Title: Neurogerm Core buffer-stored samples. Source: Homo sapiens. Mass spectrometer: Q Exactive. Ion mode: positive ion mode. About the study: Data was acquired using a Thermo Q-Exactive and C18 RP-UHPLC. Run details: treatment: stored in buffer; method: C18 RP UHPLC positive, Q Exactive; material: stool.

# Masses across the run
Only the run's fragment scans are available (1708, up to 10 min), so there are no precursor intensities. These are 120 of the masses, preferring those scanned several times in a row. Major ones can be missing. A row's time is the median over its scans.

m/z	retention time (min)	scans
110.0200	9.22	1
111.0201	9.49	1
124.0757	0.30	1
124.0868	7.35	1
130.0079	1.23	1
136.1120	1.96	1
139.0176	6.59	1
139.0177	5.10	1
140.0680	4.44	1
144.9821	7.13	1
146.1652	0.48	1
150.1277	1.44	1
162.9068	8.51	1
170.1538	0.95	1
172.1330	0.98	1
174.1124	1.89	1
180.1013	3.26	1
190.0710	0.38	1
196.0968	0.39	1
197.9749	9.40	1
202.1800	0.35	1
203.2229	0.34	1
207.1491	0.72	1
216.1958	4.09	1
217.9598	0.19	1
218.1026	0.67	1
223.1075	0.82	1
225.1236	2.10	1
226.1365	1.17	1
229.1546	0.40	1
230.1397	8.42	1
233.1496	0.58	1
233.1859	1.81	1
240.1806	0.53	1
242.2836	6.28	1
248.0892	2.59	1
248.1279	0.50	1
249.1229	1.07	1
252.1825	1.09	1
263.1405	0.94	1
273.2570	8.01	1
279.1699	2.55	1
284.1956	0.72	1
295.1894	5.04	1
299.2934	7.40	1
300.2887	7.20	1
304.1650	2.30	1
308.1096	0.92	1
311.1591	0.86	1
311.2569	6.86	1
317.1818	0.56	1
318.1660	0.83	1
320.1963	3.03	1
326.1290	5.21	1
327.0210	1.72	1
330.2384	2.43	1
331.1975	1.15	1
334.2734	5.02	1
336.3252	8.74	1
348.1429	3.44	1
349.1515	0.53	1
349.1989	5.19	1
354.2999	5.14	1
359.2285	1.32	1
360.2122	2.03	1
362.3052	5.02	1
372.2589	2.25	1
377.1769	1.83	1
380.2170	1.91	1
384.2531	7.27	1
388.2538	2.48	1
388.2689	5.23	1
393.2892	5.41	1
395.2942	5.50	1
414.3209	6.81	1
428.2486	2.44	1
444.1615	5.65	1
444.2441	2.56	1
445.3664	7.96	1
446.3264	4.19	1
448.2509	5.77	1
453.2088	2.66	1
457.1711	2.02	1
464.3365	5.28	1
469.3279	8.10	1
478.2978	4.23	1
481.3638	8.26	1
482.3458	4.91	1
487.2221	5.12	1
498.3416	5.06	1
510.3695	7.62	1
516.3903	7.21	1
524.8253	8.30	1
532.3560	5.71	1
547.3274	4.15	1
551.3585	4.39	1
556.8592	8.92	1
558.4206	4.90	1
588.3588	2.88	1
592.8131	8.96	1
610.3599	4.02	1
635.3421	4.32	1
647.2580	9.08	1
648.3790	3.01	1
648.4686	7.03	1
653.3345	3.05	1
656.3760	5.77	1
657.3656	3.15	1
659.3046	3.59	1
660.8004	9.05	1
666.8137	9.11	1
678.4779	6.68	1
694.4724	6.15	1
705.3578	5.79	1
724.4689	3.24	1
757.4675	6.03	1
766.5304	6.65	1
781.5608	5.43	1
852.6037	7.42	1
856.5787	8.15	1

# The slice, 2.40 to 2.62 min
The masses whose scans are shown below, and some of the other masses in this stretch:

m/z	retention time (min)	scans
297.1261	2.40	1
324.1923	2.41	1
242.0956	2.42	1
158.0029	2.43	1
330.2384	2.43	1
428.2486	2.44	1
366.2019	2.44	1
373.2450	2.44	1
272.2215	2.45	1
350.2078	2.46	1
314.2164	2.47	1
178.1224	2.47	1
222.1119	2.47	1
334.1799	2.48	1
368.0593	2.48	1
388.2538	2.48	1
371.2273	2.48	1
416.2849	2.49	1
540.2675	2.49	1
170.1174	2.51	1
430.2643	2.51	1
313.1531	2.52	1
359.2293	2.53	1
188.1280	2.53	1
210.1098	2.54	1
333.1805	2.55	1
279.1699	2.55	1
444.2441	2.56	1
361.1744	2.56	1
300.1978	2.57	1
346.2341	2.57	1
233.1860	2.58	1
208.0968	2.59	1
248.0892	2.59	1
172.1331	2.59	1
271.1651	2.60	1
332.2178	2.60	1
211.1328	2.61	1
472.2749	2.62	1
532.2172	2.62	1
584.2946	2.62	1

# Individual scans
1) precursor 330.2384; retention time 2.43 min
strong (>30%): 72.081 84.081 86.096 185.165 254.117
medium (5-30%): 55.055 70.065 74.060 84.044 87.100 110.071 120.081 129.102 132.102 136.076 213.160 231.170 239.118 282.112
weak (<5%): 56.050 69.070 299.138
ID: Ion C16H32N3O4+, likely [M+H]+ of C16H31N3O4; structure open.
Candidates for C16H31N3O4 [M+H]+, with the chance of each:
  Leu-Val-Val, CC(C)CC(N)C(=O)NC(C(=O)NC(C(=O)O)C(C)C)C(C)C: 0.11
  Ile-Val-Val, CCC(C)C(N)C(=O)NC(C(=O)NC(C(=O)O)C(C)C)C(C)C: 0.05
  Val-Ile-Val, CCC(C)C(NC(=O)C(N)C(C)C)C(=O)NC(C(=O)O)C(C)C: 0.05
  Val-Leu-Val, CC(C)CC(NC(=O)C(N)C(C)C)C(=O)NC(C(=O)O)C(C)C: 0.03
  something else: 0.76
Annotated peaks:
  55.055 C4H7+
  56.050 C3H6N+
  69.070 C5H9+
  70.065 C4H8N+
  72.081 C4H10N+
  74.060 C3H8NO+
  84.044 C4H6NO+
  84.081 C5H10N+
  86.096 C5H12N+
  110.071 C5H8N3+
  120.081 C8H10N+
  129.102 C6H13N2O+
  132.102 C6H14NO2+
  136.076 C8H10NO+
  185.165 C10H21N2O+
  213.160 C11H21N2O2+
  231.170 C11H23N2O3+ (C5H9NO lost)

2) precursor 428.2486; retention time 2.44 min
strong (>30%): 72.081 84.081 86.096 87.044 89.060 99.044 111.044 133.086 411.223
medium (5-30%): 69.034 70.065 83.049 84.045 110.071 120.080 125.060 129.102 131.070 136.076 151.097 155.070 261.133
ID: Composition C18H38NO10+; not identified further.
Annotated peaks:
  69.034 C4H5O+
  83.049 C5H7O+
  87.044 C4H7O2+
  89.060 C4H9O2+
  99.044 C5H7O2+
  111.044 C6H7O2+
  125.060 C7H9O2+
  131.070 C6H11O3+
  133.086 C6H13O3+
  151.097 C6H15O4+
  155.070 C8H11O3+
  411.223 C18H35O10+ (NH3 lost)

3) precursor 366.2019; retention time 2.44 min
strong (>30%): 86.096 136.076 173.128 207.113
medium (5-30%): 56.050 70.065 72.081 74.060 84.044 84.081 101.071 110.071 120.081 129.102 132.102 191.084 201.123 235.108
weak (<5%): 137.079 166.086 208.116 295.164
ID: Tentatively Thr-Val-Phe, CC(C)C(NC(=O)C(N)C(C)O)C(=O)NC(Cc1ccccc1)C(=O)O or a related isomer (C18H27N3O5, [M+H]+). Class: Polypeptides.
Annotated peaks:
  56.050 C3H6N+
  70.065 C4H8N+
  72.081 C4H10N+
  74.060 C3H8NO+
  84.044 C4H6NO+
  84.081 C5H10N+
  86.096 C5H12N+
  101.071 C4H9N2O+
  110.071 C5H8N3+
  120.081 C8H10N+
  129.102 C6H13N2O+
  132.102 C6H14NO2+
  136.076 C8H10NO+
  166.086 C9H12NO2+
  173.128 C8H17N2O2+
  201.123 C9H17N2O3+
  207.113 C11H15N2O2+
  235.108 C12H15N2O3+
  295.164 C15H23N2O4+ (C3H5NO lost)

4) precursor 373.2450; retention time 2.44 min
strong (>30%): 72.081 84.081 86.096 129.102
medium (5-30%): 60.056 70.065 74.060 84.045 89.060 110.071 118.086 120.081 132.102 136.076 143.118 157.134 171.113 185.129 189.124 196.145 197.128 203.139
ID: Tentative formulas, best first: C17H33N4O5+ 0.64. If right, neutral C17H32N4O5, [M+H]+. Under C17H33N4O5+: peaks explained: 203.139 C9H19N2O3+, 197.128 C10H17N2O2+, 196.145 C10H18N3O+, 189.124 C8H17N2O3+, 185.129 C9H17N2O2+, 171.113 C8H15N2O2+, 157.134 C8H17N2O+, 143.118 C7H15N2O+, 136.076 C8H10NO+, 132.102 C6H14NO2+, 129.102 C6H13N2O+, 120.081 C8H10N+, 118.086 C5H12NO2+, 110.071 C5H8N3+, 86.096 C5H12N+, 84.081 C5H10N+, 84.045 C4H6NO+, 74.060 C3H8NO+, 72.081 C4H10N+, 70.065 C4H8N+.

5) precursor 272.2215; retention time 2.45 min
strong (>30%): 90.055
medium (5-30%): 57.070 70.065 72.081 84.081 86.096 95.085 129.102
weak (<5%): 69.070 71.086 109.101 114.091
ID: Ion C15H30NO3+, likely [M+H]+ of C15H29NO3; structure open. Class: Carboxylic acids and derivatives.
Candidates for C15H29NO3 [M+H]+, with the chance of each:
  2-(dodecanoylamino)propanoic acid, CCCCCCCCCCCC(=O)NC(C)C(=O)O: 0.21
  N-Dodecanoyl-N-methylglycine, CCCCCCCCCCCC(=O)N(C)CC(=O)O: 0.05
  something else: 0.74
Annotated peaks:
  57.070 C4H9+
  70.065 C4H8N+
  71.086 C5H11+
  72.081 C4H10N+
  84.081 C5H10N+
  86.096 C5H12N+
  90.055 C3H8NO2+
  95.085 C7H11+

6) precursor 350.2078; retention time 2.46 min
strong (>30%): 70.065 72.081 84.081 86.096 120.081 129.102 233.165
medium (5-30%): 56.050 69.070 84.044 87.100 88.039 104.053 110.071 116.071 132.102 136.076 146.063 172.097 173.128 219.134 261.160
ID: Tentatively Phe-Ile-Ala, CCC(C)C(NC(=O)C(N)Cc1ccccc1)C(=O)NC(C)C(=O)O or a related isomer (C18H27N3O4, [M+H]+). Class: Polypeptides.
Candidates for C18H27N3O4 [M+H]+, with the chance of each:
  Phe-Ile-Ala, CCC(C)C(NC(=O)C(N)Cc1ccccc1)C(=O)NC(C)C(=O)O: 0.06
  Leu-Phe-Ala, CC(C)CC(N)C(=O)NC(Cc1ccccc1)C(=O)NC(C)C(=O)O: 0.06
  Ile-Phe-Ala, CCC(C)C(N)C(=O)NC(Cc1ccccc1)C(=O)NC(C)C(=O)O: 0.04
  Phe-Ala-Ile, CCC(C)C(NC(=O)C(C)NC(=O)C(N)Cc1ccccc1)C(=O)O: 0.03
  something else: 0.81
Annotated peaks:
  56.050 C3H6N+
  69.070 C5H9+
  70.065 C4H8N+
  72.081 C4H10N+
  84.044 C4H6NO+
  84.081 C5H10N+
  86.096 C5H12N+
  88.039 C3H6NO2+
  110.071 C5H8N3+
  116.071 C5H10NO2+
  120.081 C8H10N+
  129.102 C6H13N2O+
  132.102 C6H14NO2+
  136.076 C8H10NO+
  172.097 C8H14NO3+
  173.128 C8H17N2O2+
  219.134 C9H19N2O4+
  233.165 C14H21N2O+
  261.160 C15H21N2O2+ (C3H7NO2 lost)

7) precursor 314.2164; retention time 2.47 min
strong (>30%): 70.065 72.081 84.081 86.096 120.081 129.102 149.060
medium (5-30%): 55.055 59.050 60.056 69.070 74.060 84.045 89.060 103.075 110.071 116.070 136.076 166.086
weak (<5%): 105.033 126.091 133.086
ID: By mass alone: 116.070 C5H10NO2+, 110.071 C5H8N3+, 89.060 C4H9O2+, 86.096 C5H12N+, 84.081 C5H10N+, 84.045 C4H6NO+, 74.060 C3H8NO+, 72.081 C4H10N+, 70.065 C4H8N+, 69.070 C5H9+, 59.050 C3H7O+, 55.055 C4H7+. Possible markers: 110.071 (histidine immonium), 89.060 (polyethylene glycol unit), 86.096 (leucine or isoleucine immonium).

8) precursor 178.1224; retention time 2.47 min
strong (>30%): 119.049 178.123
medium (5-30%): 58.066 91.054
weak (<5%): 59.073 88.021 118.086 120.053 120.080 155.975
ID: Composition C11H16NO+; not identified further. Class: Benzene and substituted derivatives.
Annotated peaks:
  58.066 C3H8N+
  91.054 C7H7+ (C4H9NO lost)
  119.049 C8H7O+ (C3H9N lost)
  178.123 precursor

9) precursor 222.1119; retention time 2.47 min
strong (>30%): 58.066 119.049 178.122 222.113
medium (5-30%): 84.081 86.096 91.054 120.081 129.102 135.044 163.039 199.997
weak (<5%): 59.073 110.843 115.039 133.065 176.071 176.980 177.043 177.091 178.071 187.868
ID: Best ion formula, uncertain: C12H16NO3+.
Annotated peaks:
  58.066 C3H8N+
  84.081 C5H10N+
  86.096 C5H12N+
  91.054 C7H7+
  115.039 C5H7O3+
  119.049 C8H7O+
  120.081 C8H10N+
  133.065 C9H9O+ (C3H7NO2 lost)
  135.044 C8H7O2+ (C4H9NO lost)
  163.039 C9H7O3+ (C3H9N lost)
  176.071 C10H10NO2+ (C2H6O lost)
  177.091 C11H13O2+ (CH3NO lost)
  178.122 C11H16NO+ (CO2 lost)
  222.113 precursor

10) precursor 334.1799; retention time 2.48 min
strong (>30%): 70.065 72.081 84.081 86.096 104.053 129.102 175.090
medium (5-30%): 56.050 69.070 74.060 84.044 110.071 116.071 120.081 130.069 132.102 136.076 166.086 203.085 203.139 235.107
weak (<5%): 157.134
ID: Ion C14H28N3O4S+, likely [M+H]+ of C14H27N3O4S; structure open. A better scan would help confirm this.
Candidates for C14H27N3O4S [M+H]+, with the chance of each:
  Met-Ala-Leu, CSCCC(N)C(=O)NC(C)C(=O)NC(CC(C)C)C(=O)O: 0.14
  something else: 0.86
Annotated peaks:
  56.050 C3H6N+
  69.070 C5H9+
  70.065 C4H8N+
  72.081 C4H10N+
  74.060 C3H8NO+
  84.044 C4H6NO+
  84.081 C5H10N+
  86.096 C5H12N+
  104.053 C4H10NS+
  110.071 C5H8N3+
  116.071 C5H10NO2+
  120.081 C8H10N+
  129.102 C6H13N2O+
  130.069 C6H12NS+
  132.102 C6H14NO2+
  136.076 C8H10NO+
  166.086 C9H12NO2+
  175.090 C7H15N2OS+
  203.085 C8H15N2O2S+
  203.139 C9H19N2O3+

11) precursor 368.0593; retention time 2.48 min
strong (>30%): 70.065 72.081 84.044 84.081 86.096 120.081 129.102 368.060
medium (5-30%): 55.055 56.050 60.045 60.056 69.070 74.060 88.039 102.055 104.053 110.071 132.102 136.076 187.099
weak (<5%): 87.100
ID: By mass alone: 136.076 C8H10NO+, 132.102 C6H14NO2+, 120.081 C8H10N+, 110.071 C5H8N3+, 102.055 C4H8NO2+, 88.039 C3H6NO2+, 86.096 C5H12N+, 84.081 C5H10N+, 84.044 C4H6NO+, 74.060 C3H8NO+, 72.081 C4H10N+, 70.065 C4H8N+, 69.070 C5H9+, 60.045 C2H6NO+, 56.050 C3H6N+, 55.055 C4H7+. Possible markers: 136.076 (tyrosine immonium), 120.081 (phenylalanine immonium), 86.096 (leucine or isoleucine immonium). Tentative formulas, best first: C9H15N5O9P+ 0.30.

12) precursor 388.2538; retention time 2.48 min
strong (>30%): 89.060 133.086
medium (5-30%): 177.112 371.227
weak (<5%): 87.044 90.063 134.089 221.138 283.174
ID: Octaethylene glycol, OCCOCCOCCOCCOCCOCCOCCOCCO; C16H34O9, [M+NH4]+. No standard was run. Class: Organooxygen compounds.
Candidates for C16H34O9 [M+NH4]+, with the chance of each:
  Octaethylene glycol, OCCOCCOCCOCCOCCOCCOCCOCCO: 0.91
  something else: 0.09
Annotated peaks:
  89.060 C4H9O2+
  133.086 C6H13O3+
  177.112 C8H17O4+
  371.227 C16H35O9+ (NH3 lost)

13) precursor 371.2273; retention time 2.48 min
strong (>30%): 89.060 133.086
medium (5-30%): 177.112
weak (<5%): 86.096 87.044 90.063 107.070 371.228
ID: Comes out with scan 12, and together they fit one molecule, C16H34O9, as [M+NH4]+ there and [M+H]+ here. Octaethylene glycol, OCCOCCOCCOCCOCCOCCOCCOCCO; C16H34O9, [M+H]+. No standard was run. Class: Organooxygen compounds.
Candidates for C16H34O9 [M+H]+, with the chance of each:
  Octaethylene glycol, OCCOCCOCCOCCOCCOCCOCCOCCO: 0.92
  something else: 0.08
Annotated peaks:
  87.044 C4H7O2+
  89.060 C4H9O2+
  133.086 C6H13O3+
  177.112 C8H17O4+
  371.228 precursor

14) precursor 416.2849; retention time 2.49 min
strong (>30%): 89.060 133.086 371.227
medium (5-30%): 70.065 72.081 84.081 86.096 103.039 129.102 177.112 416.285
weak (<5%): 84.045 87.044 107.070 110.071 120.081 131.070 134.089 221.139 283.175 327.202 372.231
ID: Ion C18H42NO9+, likely [M+NH4]+ of C18H38O9; structure open. Class: Organooxygen compounds.
Candidates for C18H38O9 [M+NH4]+, with the chance of each:
  3,6,9,12,15,18,21,24-octaoxahexacosan-1-ol, CCOCCOCCOCCOCCOCCOCCOCCOCCO: 0.41
  something else: 0.59
Annotated peaks:
  87.044 C4H7O2+
  89.060 C4H9O2+
  103.039 C4H7O3+
  133.086 C6H13O3+
  177.112 C8H17O4+
  283.175 C12H27O7+
  371.227 C16H35O9+ (C2H7N lost)
  416.285 precursor

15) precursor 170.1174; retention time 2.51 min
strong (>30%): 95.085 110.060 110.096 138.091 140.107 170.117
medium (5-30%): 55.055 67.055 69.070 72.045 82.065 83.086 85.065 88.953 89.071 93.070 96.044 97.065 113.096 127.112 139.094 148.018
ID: Ion C9H16NO2+, likely [M+H]+ of C9H15NO2; structure open.
Annotated peaks:
  55.055 C4H7+
  67.055 C5H7+
  69.070 C5H9+
  72.045 C3H6NO+ (C6H10O lost)
  82.065 C5H8N+ (C4H8O2 lost)
  83.086 C6H11+ (C3H5NO2 lost)
  85.065 C5H9O+ (C4H7NO lost)
  93.070 C7H9+ (C2H7NO2 lost)
  95.085 C7H11+ (C2H5NO2 lost)
  96.044 C5H6NO+ (C4H10O lost)
  97.065 C6H9O+ (C3H7NO lost)
  110.060 C6H8NO+ (C3H8O lost)
  110.096 C7H12N+ (C2H4O2 lost)
  113.096 C7H13O+ (C2H3NO lost)
  127.112 C8H15O+ (HNCO lost)
  138.091 C8H12NO+ (CH4O lost)
  140.107 C8H14NO+ (CH2O lost)
  170.117 precursor

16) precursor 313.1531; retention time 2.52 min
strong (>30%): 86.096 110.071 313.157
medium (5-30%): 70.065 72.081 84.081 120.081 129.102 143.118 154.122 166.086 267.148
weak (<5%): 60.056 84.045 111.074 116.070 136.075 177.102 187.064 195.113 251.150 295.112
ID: Mass differences fit CH2O2 to 267.148. By mass alone: 120.081 C8H10N+, 116.070 C5H10NO2+, 110.071 C5H8N3+, 86.096 C5H12N+, 84.081 C5H10N+, 84.045 C4H6NO+, 72.081 C4H10N+, 70.065 C4H8N+. Possible markers: 120.081 (phenylalanine immonium), 110.071 (histidine immonium), 86.096 (leucine or isoleucine immonium).

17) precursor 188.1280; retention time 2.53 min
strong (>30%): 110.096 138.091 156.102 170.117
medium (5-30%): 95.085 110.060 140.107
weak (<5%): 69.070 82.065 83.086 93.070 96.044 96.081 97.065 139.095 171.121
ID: Composition C9H18NO3+; not identified further.
Annotated peaks:
  82.065 C5H8N+
  83.086 C6H11+
  95.085 C7H11+ (C2H7NO3 lost)
  96.044 C5H6NO+
  96.081 C6H10N+ (C3H8O3 lost)
  110.060 C6H8NO+
  110.096 C7H12N+ (C2H6O3 lost)
  138.091 C8H12NO+
  140.107 C8H14NO+ (CH4O2 lost)
  156.102 C8H14NO2+ (CH4O lost)
  170.117 C9H16NO2+ (H2O lost)

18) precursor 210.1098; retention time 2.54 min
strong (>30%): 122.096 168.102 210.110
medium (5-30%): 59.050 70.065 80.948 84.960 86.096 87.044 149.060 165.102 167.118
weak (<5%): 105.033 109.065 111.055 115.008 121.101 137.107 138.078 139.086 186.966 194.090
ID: By mass alone: 137.107 C8H13N2+, 87.044 C4H7O2+, 86.096 C5H12N+, 70.065 C4H8N+, 59.050 C3H7O+. Possible markers: 86.096 (leucine or isoleucine immonium), 70.065 (proline immonium).

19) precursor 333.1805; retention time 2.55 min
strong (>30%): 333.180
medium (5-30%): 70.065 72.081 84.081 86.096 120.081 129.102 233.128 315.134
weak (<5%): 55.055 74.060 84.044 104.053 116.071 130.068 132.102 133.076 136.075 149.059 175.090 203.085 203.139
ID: Ion C18H25N2O4+, likely [M+H]+ of C18H24N2O4; structure open.
Annotated peaks:
  55.055 C4H7+
  70.065 C4H8N+
  72.081 C4H10N+
  74.060 C3H8NO+
  84.044 C4H6NO+
  84.081 C5H10N+
  86.096 C5H12N+
  116.071 C5H10NO2+
  120.081 C8H10N+
  129.102 C6H13N2O+
  132.102 C6H14NO2+
  133.076 C8H9N2+
  136.075 C8H10NO+
  149.059 C9H9O2+
  203.085 C16H11+
  203.139 C9H19N2O3+
  233.128 C13H17N2O2+
  333.180 precursor

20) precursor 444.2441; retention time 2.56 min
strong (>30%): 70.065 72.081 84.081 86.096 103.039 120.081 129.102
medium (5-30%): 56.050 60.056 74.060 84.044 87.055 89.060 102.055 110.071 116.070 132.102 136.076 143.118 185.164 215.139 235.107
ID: Best ion formula, uncertain: C18H38NO11+.
Annotated peaks:
  89.060 C4H9O2+
  103.039 C4H7O3+

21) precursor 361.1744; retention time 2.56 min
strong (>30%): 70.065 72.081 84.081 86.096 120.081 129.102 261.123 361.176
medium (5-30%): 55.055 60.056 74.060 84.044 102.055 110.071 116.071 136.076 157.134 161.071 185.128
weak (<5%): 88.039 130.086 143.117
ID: By mass alone: 157.134 C8H17N2O+, 136.076 C8H10NO+, 120.081 C8H10N+, 116.071 C5H10NO2+, 102.055 C4H8NO2+, 86.096 C5H12N+, 84.081 C5H10N+, 84.044 C4H6NO+, 74.060 C3H8NO+, 72.081 C4H10N+, 70.065 C4H8N+, 55.055 C4H7+. Possible markers: 136.076 (tyrosine immonium), 120.081 (phenylalanine immonium), 86.096 (leucine or isoleucine immonium). Tentative formulas, best first: C19H25N2O5+ 0.24.

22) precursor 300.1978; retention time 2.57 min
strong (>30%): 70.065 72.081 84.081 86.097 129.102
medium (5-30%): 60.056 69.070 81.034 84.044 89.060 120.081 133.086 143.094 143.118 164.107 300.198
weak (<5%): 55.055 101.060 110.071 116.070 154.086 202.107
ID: By mass alone: 164.107 C10H14NO+, 89.060 C4H9O2+, 86.097 C5H12N+, 84.081 C5H10N+, 84.044 C4H6NO+, 81.034 C5H5O+, 72.081 C4H10N+, 70.065 C4H8N+, 69.070 C5H9+. Possible markers: 86.097 (leucine or isoleucine immonium), 84.081 (lysine or pipecolate immonium), 70.065 (proline immonium).

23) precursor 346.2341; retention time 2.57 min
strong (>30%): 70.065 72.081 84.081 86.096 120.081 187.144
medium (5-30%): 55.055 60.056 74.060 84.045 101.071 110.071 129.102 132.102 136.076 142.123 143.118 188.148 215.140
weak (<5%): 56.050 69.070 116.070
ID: Ion C16H32N3O5+, likely [M+H]+ of C16H31N3O5; structure open.
Candidates for C16H31N3O5 [M+H]+, with the chance of each:
  Thr-Ile-Ile, CCC(C)C(NC(=O)C(NC(=O)C(N)C(C)O)C(C)CC)C(=O)O: 0.18
  Thr-Leu-Ile, CCC(C)C(NC(=O)C(CC(C)C)NC(=O)C(N)C(C)O)C(=O)O: 0.05
  Thr-Ile-Leu, CCC(C)C(NC(=O)C(N)C(C)O)C(=O)NC(CC(C)C)C(=O)O: 0.04
  something else: 0.73
Annotated peaks:
  55.055 C4H7+
  56.050 C3H6N+
  70.065 C4H8N+
  72.081 C4H10N+
  74.060 C3H8NO+
  84.045 C4H6NO+
  84.081 C5H10N+
  86.096 C5H12N+
  101.071 C4H9N2O+
  110.071 C5H8N3+
  116.070 C5H10NO2+
  120.081 C8H10N+
  129.102 C6H13N2O+
  132.102 C6H14NO2+
  136.076 C8H10NO+
  142.123 C8H16NO+
  143.118 C7H15N2O+
  187.144 C9H19N2O2+
  215.140 C10H19N2O3+

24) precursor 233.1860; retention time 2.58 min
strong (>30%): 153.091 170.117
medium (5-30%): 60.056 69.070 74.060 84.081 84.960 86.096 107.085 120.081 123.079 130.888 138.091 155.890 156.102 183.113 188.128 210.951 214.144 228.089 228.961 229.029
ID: Best ion formula, uncertain: C11H25N2O3+. A better scan would help confirm this.
Annotated peaks:
  69.070 C5H9+
  74.060 C3H8NO+
  84.081 C5H10N+
  86.096 C5H12N+
  107.085 C8H11+
  120.081 C8H10N+
  138.091 C8H12NO+
  156.102 C8H14NO2+
  170.117 C9H16NO2+
  188.128 C9H18NO3+ (C2H7N lost)

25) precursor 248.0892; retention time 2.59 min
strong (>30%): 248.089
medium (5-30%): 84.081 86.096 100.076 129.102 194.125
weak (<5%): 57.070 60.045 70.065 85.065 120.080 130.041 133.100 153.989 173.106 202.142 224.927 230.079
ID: Ion C11H15NNaO4+, likely [M+Na]+ of C11H15NO4; structure open. This ion alone may not settle the call.
Annotated peaks:
  57.070 C4H9+
  60.045 C2H6NO+
  70.065 C4H8N+
  84.081 C5H10N+
  85.065 C5H9O+
  86.096 C5H12N+
  100.076 C5H10NO+
  120.080 C8H10N+
  230.079 C11H13NNaO3+ (H2O lost)
  248.089 precursor

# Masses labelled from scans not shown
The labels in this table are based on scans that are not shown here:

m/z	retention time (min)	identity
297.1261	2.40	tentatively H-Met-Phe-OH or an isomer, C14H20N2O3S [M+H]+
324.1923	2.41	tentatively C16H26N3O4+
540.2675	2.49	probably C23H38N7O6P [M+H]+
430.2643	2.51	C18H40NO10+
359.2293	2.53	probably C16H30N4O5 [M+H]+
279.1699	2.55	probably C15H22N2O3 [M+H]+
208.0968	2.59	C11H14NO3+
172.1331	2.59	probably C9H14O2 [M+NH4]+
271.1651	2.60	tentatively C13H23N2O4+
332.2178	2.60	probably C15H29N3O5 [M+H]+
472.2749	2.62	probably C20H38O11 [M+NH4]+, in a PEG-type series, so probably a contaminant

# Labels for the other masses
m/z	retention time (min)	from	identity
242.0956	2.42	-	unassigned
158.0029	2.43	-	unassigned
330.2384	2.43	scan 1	probably C16H31N3O4 [M+H]+
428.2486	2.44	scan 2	C18H38NO10+, in a PEG-type series, so probably a contaminant
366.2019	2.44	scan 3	tentatively Thr-Val-Phe or an isomer, C18H27N3O5 [M+H]+
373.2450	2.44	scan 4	unassigned
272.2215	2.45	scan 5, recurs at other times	probably C15H29NO3 [M+H]+ (perhaps background, or a peak's tail)
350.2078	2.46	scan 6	tentatively Phe-Ile-Ala or an isomer, C18H27N3O4 [M+H]+
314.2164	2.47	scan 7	unassigned
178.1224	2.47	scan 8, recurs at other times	C11H16NO+ (perhaps background, or a peak's tail)
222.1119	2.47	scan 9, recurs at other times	tentatively C12H16NO3+ (perhaps background, or a peak's tail)
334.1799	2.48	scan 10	probably C14H27N3O4S [M+H]+
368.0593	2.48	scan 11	unassigned
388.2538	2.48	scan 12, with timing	probably [M+NH4]+ of the molecule that gives 371.2273 (Octaethylene glycol), usually a lab contaminant
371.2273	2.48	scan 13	Octaethylene glycol, C16H34O9 [M+H]+, usually a lab contaminant
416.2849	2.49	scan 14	probably C18H38O9 [M+NH4]+, in a PEG-type series, so probably a contaminant
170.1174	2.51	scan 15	probably C9H15NO2 [M+H]+
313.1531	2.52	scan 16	unassigned
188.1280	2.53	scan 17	C9H18NO3+
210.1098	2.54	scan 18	unassigned
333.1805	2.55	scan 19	probably C18H24N2O4 [M+H]+
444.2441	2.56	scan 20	tentatively C18H38NO11+
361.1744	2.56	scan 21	unassigned
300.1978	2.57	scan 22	unassigned
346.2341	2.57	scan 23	probably C16H31N3O5 [M+H]+
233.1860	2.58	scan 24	tentatively C11H25N2O3+
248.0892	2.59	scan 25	probably C11H15NO4 [M+Na]+
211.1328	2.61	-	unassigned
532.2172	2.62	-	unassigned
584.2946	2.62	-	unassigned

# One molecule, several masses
- At 2.48 min, 2 masses probably come from one molecule, Octaethylene glycol (C16H34O9), usually a lab contaminant: 371.2273 [M+H]+ and 388.2538 [M+NH4]+.